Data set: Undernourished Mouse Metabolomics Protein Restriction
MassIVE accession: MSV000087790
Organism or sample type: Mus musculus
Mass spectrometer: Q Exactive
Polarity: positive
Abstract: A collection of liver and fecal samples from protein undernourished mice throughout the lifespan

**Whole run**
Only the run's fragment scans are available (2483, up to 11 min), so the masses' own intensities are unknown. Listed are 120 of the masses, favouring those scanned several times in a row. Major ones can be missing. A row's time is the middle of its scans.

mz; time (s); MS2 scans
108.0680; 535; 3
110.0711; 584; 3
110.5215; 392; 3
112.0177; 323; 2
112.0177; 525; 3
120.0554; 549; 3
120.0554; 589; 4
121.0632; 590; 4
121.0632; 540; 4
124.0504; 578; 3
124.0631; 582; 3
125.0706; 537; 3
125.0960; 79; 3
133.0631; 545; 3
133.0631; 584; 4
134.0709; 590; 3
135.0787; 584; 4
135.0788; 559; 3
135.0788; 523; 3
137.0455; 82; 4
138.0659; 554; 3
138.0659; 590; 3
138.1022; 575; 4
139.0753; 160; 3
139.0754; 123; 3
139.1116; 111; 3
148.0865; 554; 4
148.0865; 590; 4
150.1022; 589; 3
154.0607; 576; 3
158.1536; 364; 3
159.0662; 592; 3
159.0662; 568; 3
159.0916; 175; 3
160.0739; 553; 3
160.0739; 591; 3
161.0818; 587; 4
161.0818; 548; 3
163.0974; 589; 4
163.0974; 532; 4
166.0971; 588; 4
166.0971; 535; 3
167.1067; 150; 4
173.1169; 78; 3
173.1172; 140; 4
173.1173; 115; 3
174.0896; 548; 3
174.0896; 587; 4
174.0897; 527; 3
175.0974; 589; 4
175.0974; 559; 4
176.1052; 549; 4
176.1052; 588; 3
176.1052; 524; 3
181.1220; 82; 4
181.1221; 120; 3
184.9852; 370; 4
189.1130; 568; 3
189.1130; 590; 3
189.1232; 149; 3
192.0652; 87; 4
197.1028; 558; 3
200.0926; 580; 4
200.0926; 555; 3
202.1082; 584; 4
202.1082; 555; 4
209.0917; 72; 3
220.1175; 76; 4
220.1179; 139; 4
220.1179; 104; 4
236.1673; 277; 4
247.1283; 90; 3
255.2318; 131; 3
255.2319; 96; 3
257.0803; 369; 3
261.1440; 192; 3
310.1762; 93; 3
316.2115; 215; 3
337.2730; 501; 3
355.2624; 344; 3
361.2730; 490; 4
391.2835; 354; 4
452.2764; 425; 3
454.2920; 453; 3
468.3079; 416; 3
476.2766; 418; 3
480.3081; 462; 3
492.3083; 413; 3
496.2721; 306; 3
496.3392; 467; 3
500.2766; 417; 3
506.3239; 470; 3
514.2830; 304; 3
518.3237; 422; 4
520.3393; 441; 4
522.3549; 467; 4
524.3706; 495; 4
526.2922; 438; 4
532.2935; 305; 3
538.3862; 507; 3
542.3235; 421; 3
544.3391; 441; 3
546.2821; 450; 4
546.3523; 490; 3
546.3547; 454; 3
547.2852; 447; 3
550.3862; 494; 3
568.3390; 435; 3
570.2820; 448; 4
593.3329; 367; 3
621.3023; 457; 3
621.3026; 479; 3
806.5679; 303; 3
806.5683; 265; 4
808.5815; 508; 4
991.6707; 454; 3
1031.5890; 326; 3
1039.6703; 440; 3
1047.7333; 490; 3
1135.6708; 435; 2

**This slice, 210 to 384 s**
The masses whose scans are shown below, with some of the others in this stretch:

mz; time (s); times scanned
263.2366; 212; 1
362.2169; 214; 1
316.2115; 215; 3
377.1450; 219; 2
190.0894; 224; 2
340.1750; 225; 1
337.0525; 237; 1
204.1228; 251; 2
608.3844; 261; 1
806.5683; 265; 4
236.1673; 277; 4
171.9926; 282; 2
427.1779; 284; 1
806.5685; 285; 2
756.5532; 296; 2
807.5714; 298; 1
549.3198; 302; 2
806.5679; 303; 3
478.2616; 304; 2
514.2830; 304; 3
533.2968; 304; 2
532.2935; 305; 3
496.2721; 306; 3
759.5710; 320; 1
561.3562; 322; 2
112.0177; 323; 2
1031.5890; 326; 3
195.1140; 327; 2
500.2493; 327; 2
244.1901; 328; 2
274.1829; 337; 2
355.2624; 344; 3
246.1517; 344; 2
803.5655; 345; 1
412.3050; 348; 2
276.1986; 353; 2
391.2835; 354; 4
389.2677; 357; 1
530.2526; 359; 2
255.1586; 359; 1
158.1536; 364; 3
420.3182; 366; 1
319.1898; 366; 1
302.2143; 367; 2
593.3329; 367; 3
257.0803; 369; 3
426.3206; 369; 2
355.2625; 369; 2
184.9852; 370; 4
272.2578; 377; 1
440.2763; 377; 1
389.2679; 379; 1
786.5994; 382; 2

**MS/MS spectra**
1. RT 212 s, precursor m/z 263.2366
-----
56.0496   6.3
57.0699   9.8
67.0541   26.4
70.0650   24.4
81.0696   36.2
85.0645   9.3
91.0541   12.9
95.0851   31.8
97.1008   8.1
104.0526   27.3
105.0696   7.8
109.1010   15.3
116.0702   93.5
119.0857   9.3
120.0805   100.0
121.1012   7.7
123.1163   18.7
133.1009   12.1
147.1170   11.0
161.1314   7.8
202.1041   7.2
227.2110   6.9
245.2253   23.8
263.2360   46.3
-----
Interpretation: Mass differences fit H2O to 245.2253. Fragments with one fitting formula: 133.1009 C10H13+, 123.1163 C9H15+, 121.1012 C9H13+, 109.1010 C8H13+, 105.0696 C8H9+, 97.1008 C7H13+, 95.0851 C7H11+, 91.0541 C7H7+, 85.0645 C5H9O+, 81.0696 C6H9+, 67.0541 C5H7+, 57.0699 C4H9+, 56.0496 C3H6N+. Formula: undetermined. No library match.

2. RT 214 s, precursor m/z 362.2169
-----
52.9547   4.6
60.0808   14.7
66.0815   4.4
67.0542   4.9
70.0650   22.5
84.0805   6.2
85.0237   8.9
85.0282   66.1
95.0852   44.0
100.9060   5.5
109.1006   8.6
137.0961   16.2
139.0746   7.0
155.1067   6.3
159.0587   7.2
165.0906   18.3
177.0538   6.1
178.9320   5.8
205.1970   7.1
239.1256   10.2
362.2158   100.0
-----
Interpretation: Tentatively the lipid CAR 10:1;O3 (C17H31NO7, [M+H]+). Confidence 0.63.
Fragment ions: 60.0808 = C3H10N+ | 67.0542 = C5H7+ | 70.0650 = C4H8N+ | 84.0805 = C5H10N+ | 85.0282 = C4H5O2+ | 95.0852 = C7H11+ | 109.1006 = C8H13+ | 137.0961 = C9H13O+ | 139.0746 = C8H11O2+ | 155.1067 = C9H15O2+ | 165.0906 = C10H13O2+ | 177.0538 = C10H9O3+ | 362.2158 = C17H32NO7+ (precursor)

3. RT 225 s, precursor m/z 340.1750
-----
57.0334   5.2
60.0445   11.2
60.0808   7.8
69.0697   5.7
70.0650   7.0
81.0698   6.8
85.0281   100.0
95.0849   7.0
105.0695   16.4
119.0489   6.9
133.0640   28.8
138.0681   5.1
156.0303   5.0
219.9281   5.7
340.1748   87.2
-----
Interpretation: Ion formula probably C17H26NO6+. Confidence 0.57.
Fragment ions: 57.0334 = C3H5O+ | 60.0445 = C2H6NO+ | 60.0808 = C3H10N+ | 69.0697 = C5H9+ | 70.0650 = C4H8N+ | 81.0698 = C6H9+ | 85.0281 = C4H5O2+ | 95.0849 = C7H11+ | 105.0695 = C8H9+ | 119.0489 = C8H7O+ | 133.0640 = C9H9O+ | 340.1748 = C17H26NO6+ (precursor)

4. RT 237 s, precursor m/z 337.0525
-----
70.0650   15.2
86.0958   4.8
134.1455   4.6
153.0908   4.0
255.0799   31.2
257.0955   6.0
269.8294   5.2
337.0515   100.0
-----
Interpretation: Mass differences fit SO3 to 257.0955. Fragments with one fitting formula: 153.0908 C9H13O2+, 86.0958 C5H12N+, 70.0650 C4H8N+. Formula: undetermined. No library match.

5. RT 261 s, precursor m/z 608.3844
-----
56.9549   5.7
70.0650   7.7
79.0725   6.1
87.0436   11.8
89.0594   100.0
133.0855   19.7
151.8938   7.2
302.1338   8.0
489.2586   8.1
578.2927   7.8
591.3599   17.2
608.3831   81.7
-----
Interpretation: Likely HO-PEG13-OH, OCCOCCOCCOCCOCCOCCOCCOCCOCCOCCOCCOCCOCCO (C26H54O14, [M+NH4]+). Confidence 0.74.
Fragment ions: 87.0436 = C4H7O2+ | 89.0594 = C4H9O2+ (piece *CCOCCO) | 133.0855 = C6H13O3+ (piece *CCOCCOCCO) | 608.3831 = C26H58NO14+ (precursor)
Chance of each structure for C26H54O14 [M+NH4]+: HO-PEG13-OH, OCCOCCOCCOCCOCCOCCOCCOCCOCCOCCOCCOCCOCCO, p=74% | not listed, p=26%

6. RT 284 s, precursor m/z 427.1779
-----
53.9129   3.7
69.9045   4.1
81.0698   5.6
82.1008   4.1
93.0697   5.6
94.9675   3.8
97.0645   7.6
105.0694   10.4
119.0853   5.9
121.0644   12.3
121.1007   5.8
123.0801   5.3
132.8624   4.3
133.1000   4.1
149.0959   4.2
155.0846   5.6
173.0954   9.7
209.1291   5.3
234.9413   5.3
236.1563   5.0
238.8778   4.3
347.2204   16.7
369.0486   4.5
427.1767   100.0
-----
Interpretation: Mass differences fit SO3 to 347.2204. Fragments with one fitting formula: 155.0846 C12H11+, 149.0959 C10H13O+, 123.0801 C8H11O+, 121.1007 C9H13+, 121.0644 C8H9O+, 119.0853 C9H11+, 105.0694 C8H9+, 97.0645 C6H9O+, 93.0697 C7H9+, 81.0698 C6H9+. Candidate ion formulas, none certain: C21H31O7S+ 0.14. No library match.

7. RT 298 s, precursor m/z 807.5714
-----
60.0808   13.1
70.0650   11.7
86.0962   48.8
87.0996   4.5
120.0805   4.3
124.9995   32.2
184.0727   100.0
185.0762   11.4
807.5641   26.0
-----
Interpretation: Lipid PC 38:6 (C46H80NO8P, [M+H]+); chains and positions are not fixed. What was isolated is the M+1 isotope of that ion. Confidence 0.92.

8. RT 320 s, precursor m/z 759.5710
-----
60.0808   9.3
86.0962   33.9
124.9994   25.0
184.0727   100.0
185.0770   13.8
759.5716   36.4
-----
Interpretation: Tentatively the lipid PC 34:2 (C42H80NO8P, [M+H]+). What was isolated is the M+1 isotope of that ion. Confidence 0.57.

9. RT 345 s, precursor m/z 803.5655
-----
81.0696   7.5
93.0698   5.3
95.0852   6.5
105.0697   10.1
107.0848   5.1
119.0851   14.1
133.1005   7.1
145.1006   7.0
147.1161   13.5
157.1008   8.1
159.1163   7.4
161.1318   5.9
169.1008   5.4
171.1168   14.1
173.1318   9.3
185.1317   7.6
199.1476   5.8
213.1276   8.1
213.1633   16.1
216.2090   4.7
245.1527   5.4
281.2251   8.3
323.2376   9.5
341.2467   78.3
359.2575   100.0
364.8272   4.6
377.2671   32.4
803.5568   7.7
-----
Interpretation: Fragments with one fitting formula: 173.1318 C13H17+, 171.1168 C13H15+, 169.1008 C13H13+, 161.1318 C12H17+, 159.1163 C12H15+, 157.1008 C12H13+, 147.1161 C11H15+, 145.1006 C11H13+, 133.1005 C10H13+, 119.0851 C9H11+, 107.0848 C8H11+, 105.0697 C8H9+, 95.0852 C7H11+, 93.0698 C7H9+, 81.0696 C6H9+. Formula: undetermined. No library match.

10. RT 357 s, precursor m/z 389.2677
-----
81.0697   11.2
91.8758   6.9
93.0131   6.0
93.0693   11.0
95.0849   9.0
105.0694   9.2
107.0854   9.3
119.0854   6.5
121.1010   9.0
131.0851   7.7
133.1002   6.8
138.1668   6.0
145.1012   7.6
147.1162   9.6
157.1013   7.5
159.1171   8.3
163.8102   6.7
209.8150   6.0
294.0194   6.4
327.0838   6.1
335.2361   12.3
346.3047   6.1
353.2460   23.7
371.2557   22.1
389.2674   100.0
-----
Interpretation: Ion formula C24H37O4+; adduct and structure open. Confidence 1.00.
Fragment ions: 81.0697 = C6H9+ | 93.0693 = C7H9+ | 95.0849 = C7H11+ | 105.0694 = C8H9+ | 107.0854 = C8H11+ | 119.0854 = C9H11+ | 121.1010 = C9H13+ | 131.0851 = C10H11+ | 133.1002 = C10H13+ | 145.1012 = C11H13+ | 147.1162 = C11H15+ | 157.1013 = C12H13+ | 159.1171 = C12H15+ | 335.2361 = C24H31O+ | 353.2460 = C24H33O2+ | 371.2557 = C24H35O3+ | 389.2674 = C24H37O4+ (precursor)
Chance of each structure for C24H36O4 [M+H]+: 3,6-Diketocholanic acid, CC(CCC(=O)O)C1CCC2C3CC(=O)C4CC(=O)CCC4(C)C3CCC12C, p=6% | 3beta-Hydroxy-11-oxo-5beta-chol-8-en-24-oic Acid, CC(CCC(=O)O)C1CCC2C3=C(C(=O)CC21C)C1(C)CCC(O)CC1CC3, p=4% | 3,12-Diketocholanic acid, CC(CCC(=O)O)C1CCC2C3CCC4CC(=O)CCC4(C)C3CC(=O)C12C, p=4% | CC(CCC(=O)O)C1CCC2C3CCC4CC(=O)C(=O)CC4(C)C3CCC12C, p=4% | not listed, p=82%

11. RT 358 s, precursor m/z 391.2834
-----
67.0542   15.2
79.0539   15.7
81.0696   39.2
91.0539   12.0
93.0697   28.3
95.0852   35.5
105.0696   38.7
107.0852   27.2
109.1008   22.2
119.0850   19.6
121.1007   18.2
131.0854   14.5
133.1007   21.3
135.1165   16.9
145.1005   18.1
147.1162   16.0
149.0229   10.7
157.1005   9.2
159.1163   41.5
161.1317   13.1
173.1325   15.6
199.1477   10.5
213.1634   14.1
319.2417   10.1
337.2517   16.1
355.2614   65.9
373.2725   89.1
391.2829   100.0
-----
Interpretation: C24H39O4+; most likely C24H38O4 as [M+H]+. No structure assigned. Confidence 0.79. Likely class: Steroids and steroid derivatives.
Fragment ions: 67.0542 = C5H7+ | 79.0539 = C6H7+ | 81.0696 = C6H9+ | 91.0539 = C7H7+ | 93.0697 = C7H9+ | 95.0852 = C7H11+ | 105.0696 = C8H9+ | 107.0852 = C8H11+ | 109.1008 = C8H13+ | 119.0850 = C9H11+ | 121.1007 = C9H13+ | 131.0854 = C10H11+ | 133.1007 = C10H13+ | 135.1165 = C10H15+ | 145.1005 = C11H13+ | 147.1162 = C11H15+ | 149.0229 = C8H5O3+ | 157.1005 = C12H13+ | 159.1163 = C12H15+ | 161.1317 = C12H17+ | 173.1325 = C13H17+ | 199.1477 = C15H19+ | 213.1634 = C16H21+ | 319.2417 = C24H31+ | 337.2517 = C24H33O+ | 355.2614 = C24H35O2+ | 373.2725 = C24H37O3+ | 391.2829 = C24H39O4+ (precursor)
Chance of each structure for C24H38O4 [M+H]+: CC(CCC(=O)O)C1CCC2C3CC(=O)C4CC(O)CCC4(C)C3CCC12C, p=9% | 3beta,7beta-Dihydroxychol-5-en-24-oic Acid, CC(CCC(=O)O)C1CCC2C3C(O)C=C4CC(O)CCC4(C)C3CCC12C, p=5% | not listed, p=86%

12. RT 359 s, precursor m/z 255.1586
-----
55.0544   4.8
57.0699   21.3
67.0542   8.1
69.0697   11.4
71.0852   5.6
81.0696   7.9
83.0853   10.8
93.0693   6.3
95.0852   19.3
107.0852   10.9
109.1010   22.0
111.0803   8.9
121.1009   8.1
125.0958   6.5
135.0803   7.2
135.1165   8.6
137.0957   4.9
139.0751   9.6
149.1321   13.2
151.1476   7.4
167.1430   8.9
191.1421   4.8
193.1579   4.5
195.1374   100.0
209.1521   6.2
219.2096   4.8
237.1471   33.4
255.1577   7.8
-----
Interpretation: Ion formula C14H23O4+; adduct and structure open. Confidence 1.00.
Fragment ions: 55.0544 = C4H7+ | 57.0699 = C4H9+ | 67.0542 = C5H7+ | 69.0697 = C5H9+ | 71.0852 = C5H11+ | 81.0696 = C6H9+ | 83.0853 = C6H11+ | 93.0693 = C7H9+ | 95.0852 = C7H11+ | 107.0852 = C8H11+ | 109.1010 = C8H13+ | 111.0803 = C7H11O+ | 121.1009 = C9H13+ | 125.0958 = C8H13O+ | 135.0803 = C9H11O+ | 135.1165 = C10H15+ | 137.0957 = C9H13O+ | 139.0751 = C8H11O2+ | 149.1321 = C11H17+ | 151.1476 = C11H19+ | 167.1430 = C11H19O+ | 191.1421 = C13H19O+ | 193.1579 = C13H21O+ | 195.1374 = C12H19O2+ | 209.1521 = C13H21O2+ | 237.1471 = C14H21O3+ | 255.1577 = C14H23O4+ (precursor)

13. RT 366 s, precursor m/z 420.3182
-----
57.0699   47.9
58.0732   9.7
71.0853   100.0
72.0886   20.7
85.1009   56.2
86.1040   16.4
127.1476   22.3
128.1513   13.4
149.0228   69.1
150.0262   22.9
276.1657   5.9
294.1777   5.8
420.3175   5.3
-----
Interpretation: Fragments with one fitting formula: 127.1476 C9H19+, 85.1009 C6H13+, 71.0853 C5H11+, 57.0699 C4H9+. Formula: undetermined. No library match.

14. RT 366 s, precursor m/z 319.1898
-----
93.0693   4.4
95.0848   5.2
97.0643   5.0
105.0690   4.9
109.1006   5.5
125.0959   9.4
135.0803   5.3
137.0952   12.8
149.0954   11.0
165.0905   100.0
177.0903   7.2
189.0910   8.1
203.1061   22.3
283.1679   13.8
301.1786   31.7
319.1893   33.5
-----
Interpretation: Ion formula C19H27O4+; adduct and structure open. Confidence 1.00.
Fragment ions: 93.0693 = C7H9+ | 95.0848 = C7H11+ | 97.0643 = C6H9O+ | 105.0690 = C8H9+ | 109.1006 = C8H13+ | 125.0959 = C8H13O+ | 135.0803 = C9H11O+ | 137.0952 = C9H13O+ | 149.0954 = C10H13O+ | 165.0905 = C10H13O2+ | 177.0903 = C11H13O2+ | 189.0910 = C12H13O2+ | 203.1061 = C13H15O2+ | 283.1679 = C19H23O2+ | 301.1786 = C19H25O3+ | 319.1893 = C19H27O4+ (precursor)

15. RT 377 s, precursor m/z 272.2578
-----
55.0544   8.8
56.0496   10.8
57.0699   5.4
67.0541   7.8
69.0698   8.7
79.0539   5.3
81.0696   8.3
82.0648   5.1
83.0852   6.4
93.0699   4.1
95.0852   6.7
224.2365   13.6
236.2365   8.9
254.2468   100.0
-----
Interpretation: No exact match. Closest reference: SPB 17:1;O2 ([M+H]+ 286.2741), shifted by -14.0157 (-CH2). Likely C16H33NO2, observed as [M+H]+. Suggests one CH2 fewer (demethylated form or lower homolog). The formula is firmer than the structure.
Fragment ions: 55.0544 = C4H7+ | 56.0496 = C3H6N+ | 57.0699 = C4H9+ | 67.0541 = C5H7+ | 69.0698 = C5H9+ | 79.0539 = C6H7+ | 81.0696 = C6H9+ | 82.0648 = C5H8N+ | 83.0852 = C6H11+ | 93.0699 = C7H9+ | 95.0852 = C7H11+ | 224.2365 = C15H30N+ | 236.2365 = C16H30N+ | 254.2468 = C16H32NO+

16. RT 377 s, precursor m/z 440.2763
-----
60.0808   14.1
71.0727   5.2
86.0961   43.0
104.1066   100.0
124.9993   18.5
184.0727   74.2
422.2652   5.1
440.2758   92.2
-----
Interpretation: lysophosphatidylcholine; LPC 12:0; C20H42NO7P; [M+H]+. Branching and the place of the chain on the backbone are not determined.
Fragment ions: 60.0808 = C3H10N+ | 86.0961 = C5H12N+ | 104.1066 = C5H14NO+ | 124.9993 = C2H6O4P+ | 184.0727 = C5H15NO4P+ | 422.2652 = C20H41NO6P+ | 440.2758 = C20H43NO7P+ (precursor)

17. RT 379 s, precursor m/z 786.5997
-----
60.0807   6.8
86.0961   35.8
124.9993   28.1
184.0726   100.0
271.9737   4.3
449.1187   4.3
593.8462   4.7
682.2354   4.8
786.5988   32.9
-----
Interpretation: [M+H]+ of PC 36:2, C44H84NO8P (rule-based lipid annotation).
Fragment ions: 60.0807 = C3H10N+ | 86.0961 = C5H12N+ | 124.9993 = C2H6O4P+ | 184.0726 = C5H15NO4P+ | 786.5988 = C44H85NO8P+ (precursor)

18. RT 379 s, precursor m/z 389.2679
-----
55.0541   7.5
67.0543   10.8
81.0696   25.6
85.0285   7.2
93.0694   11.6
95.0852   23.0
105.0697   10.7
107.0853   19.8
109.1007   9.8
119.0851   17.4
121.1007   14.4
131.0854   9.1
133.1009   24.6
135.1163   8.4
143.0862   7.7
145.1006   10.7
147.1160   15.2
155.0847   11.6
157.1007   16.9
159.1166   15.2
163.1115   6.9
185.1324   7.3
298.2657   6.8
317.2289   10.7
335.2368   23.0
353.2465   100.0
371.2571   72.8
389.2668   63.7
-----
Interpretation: Ion formula C24H37O4+; adduct and structure open. Confidence 1.00.
Fragment ions: 55.0541 = C4H7+ | 67.0543 = C5H7+ | 81.0696 = C6H9+ | 85.0285 = C4H5O2+ | 93.0694 = C7H9+ | 95.0852 = C7H11+ | 105.0697 = C8H9+ | 107.0853 = C8H11+ | 109.1007 = C8H13+ | 119.0851 = C9H11+ | 121.1007 = C9H13+ | 131.0854 = C10H11+ | 133.1009 = C10H13+ | 135.1163 = C10H15+ | 145.1006 = C11H13+ | 147.1160 = C11H15+ | 155.0847 = C12H11+ | 157.1007 = C12H13+ | 159.1166 = C12H15+ | 163.1115 = C11H15O+ | 185.1324 = C14H17+ | 335.2368 = C24H31O+ | 353.2465 = C24H33O2+ | 371.2571 = C24H35O3+ | 389.2668 = C24H37O4+ (precursor)
Chance of each structure: 3beta-Hydroxy-7-oxochol-5-en-24-oic Acid, CC(CCC(=O)O)C1CCC2C3C(=O)C=C4CC(O)CCC4(C)C3CCC12C as [M+H]+, p=12% | 3beta-Hydroxy-11-oxo-5beta-chol-8-en-24-oic Acid, CC(CCC(=O)O)C1CCC2C3=C(C(=O)CC21C)C1(C)CCC(O)CC1CC3 as [M+H]+, p=7% | 3,6-Diketocholanic acid, CC(CCC(=O)O)C1CCC2C3CC(=O)C4CC(=O)CCC4(C)C3CCC12C as [M+H]+, p=7% | CC(CCC(=O)O)C1CCC2C3C(=O)C(O)C4CC(O)CCC4(C)C3CCC12C as [M+H-H2O]+, p=5% | 9(11),(5beta)-Cholenic acid-3alpha-ol-12-one, CC(CCC(=O)O)C1CCC2C3CCC4CC(O)CCC4(C)C3=CC(=O)C12C as [M+H]+, p=3% | not listed, p=66%

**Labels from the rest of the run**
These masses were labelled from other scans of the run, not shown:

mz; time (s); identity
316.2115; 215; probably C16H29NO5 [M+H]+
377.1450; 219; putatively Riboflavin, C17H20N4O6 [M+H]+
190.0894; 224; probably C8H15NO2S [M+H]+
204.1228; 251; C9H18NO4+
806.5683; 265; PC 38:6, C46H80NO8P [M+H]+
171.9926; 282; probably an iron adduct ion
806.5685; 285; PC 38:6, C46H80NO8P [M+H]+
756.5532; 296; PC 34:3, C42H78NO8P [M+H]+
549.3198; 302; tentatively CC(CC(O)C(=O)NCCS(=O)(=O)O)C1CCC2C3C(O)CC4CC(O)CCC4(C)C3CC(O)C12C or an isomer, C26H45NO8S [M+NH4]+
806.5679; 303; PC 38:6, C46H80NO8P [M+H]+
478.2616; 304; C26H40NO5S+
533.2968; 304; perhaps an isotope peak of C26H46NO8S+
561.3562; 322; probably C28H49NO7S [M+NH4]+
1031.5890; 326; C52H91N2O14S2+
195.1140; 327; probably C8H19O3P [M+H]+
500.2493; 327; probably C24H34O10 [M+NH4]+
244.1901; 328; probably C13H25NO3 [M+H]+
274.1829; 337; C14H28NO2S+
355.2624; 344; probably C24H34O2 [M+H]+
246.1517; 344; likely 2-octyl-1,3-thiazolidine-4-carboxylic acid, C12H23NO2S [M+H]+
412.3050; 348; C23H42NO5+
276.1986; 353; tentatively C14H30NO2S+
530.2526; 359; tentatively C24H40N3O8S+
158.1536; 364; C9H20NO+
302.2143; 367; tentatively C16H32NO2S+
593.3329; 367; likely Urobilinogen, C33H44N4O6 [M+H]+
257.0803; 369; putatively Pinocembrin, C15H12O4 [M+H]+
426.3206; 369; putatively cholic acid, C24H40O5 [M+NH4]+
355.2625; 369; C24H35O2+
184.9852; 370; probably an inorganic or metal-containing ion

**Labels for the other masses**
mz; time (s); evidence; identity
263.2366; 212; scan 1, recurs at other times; unknown (perhaps background, or a peak's tail)
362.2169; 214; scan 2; tentatively CAR 10:1;O3, C17H31NO7 [M+H]+
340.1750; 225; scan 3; tentatively C17H26NO6+
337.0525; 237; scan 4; unknown
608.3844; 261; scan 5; likely HO-PEG13-OH, C26H54O14 [M+NH4]+, usually a lab contaminant
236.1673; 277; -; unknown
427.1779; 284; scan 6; unknown
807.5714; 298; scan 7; perhaps an isotope peak of C46H81NO8P+
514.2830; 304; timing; probably [M+H-H2O]+ of the molecule that gives 549.3198 (C26H45NO8S)
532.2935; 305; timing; probably [M+H]+ of the molecule that gives 549.3198 (C26H45NO8S)
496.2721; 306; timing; probably [M+H-2H2O]+ of the molecule that gives 549.3198 (C26H45NO8S)
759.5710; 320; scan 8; perhaps an isotope peak of C42H81NO8P+
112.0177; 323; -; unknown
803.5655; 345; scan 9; unknown
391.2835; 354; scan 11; probably C24H38O4 [M+H]+
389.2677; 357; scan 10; C24H37O4+
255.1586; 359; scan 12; C14H23O4+
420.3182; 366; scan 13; unknown
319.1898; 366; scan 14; C19H27O4+
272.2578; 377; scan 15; probably C16H33NO2 [M+H]+
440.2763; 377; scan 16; LPC 12:0, C20H42NO7P [M+H]+
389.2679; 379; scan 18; C24H37O4+
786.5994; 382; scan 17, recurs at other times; PC 36:2, C44H84NO8P [M+H]+ (perhaps background, or a peak's tail)

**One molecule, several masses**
- At 302 s, 4 masses probably come from one molecule, tentatively CC(CC(O)C(=O)NCCS(=O)(=O)O)C1CCC2C3C(O)CC4CC(O)CCC4(C)C3CC(O)C12C or an isomer (C26H45NO8S): 549.3198 [M+NH4]+, 532.2935 [M+H]+, 514.2830 [M+H-H2O]+ and 496.2721 [M+H-2H2O]+.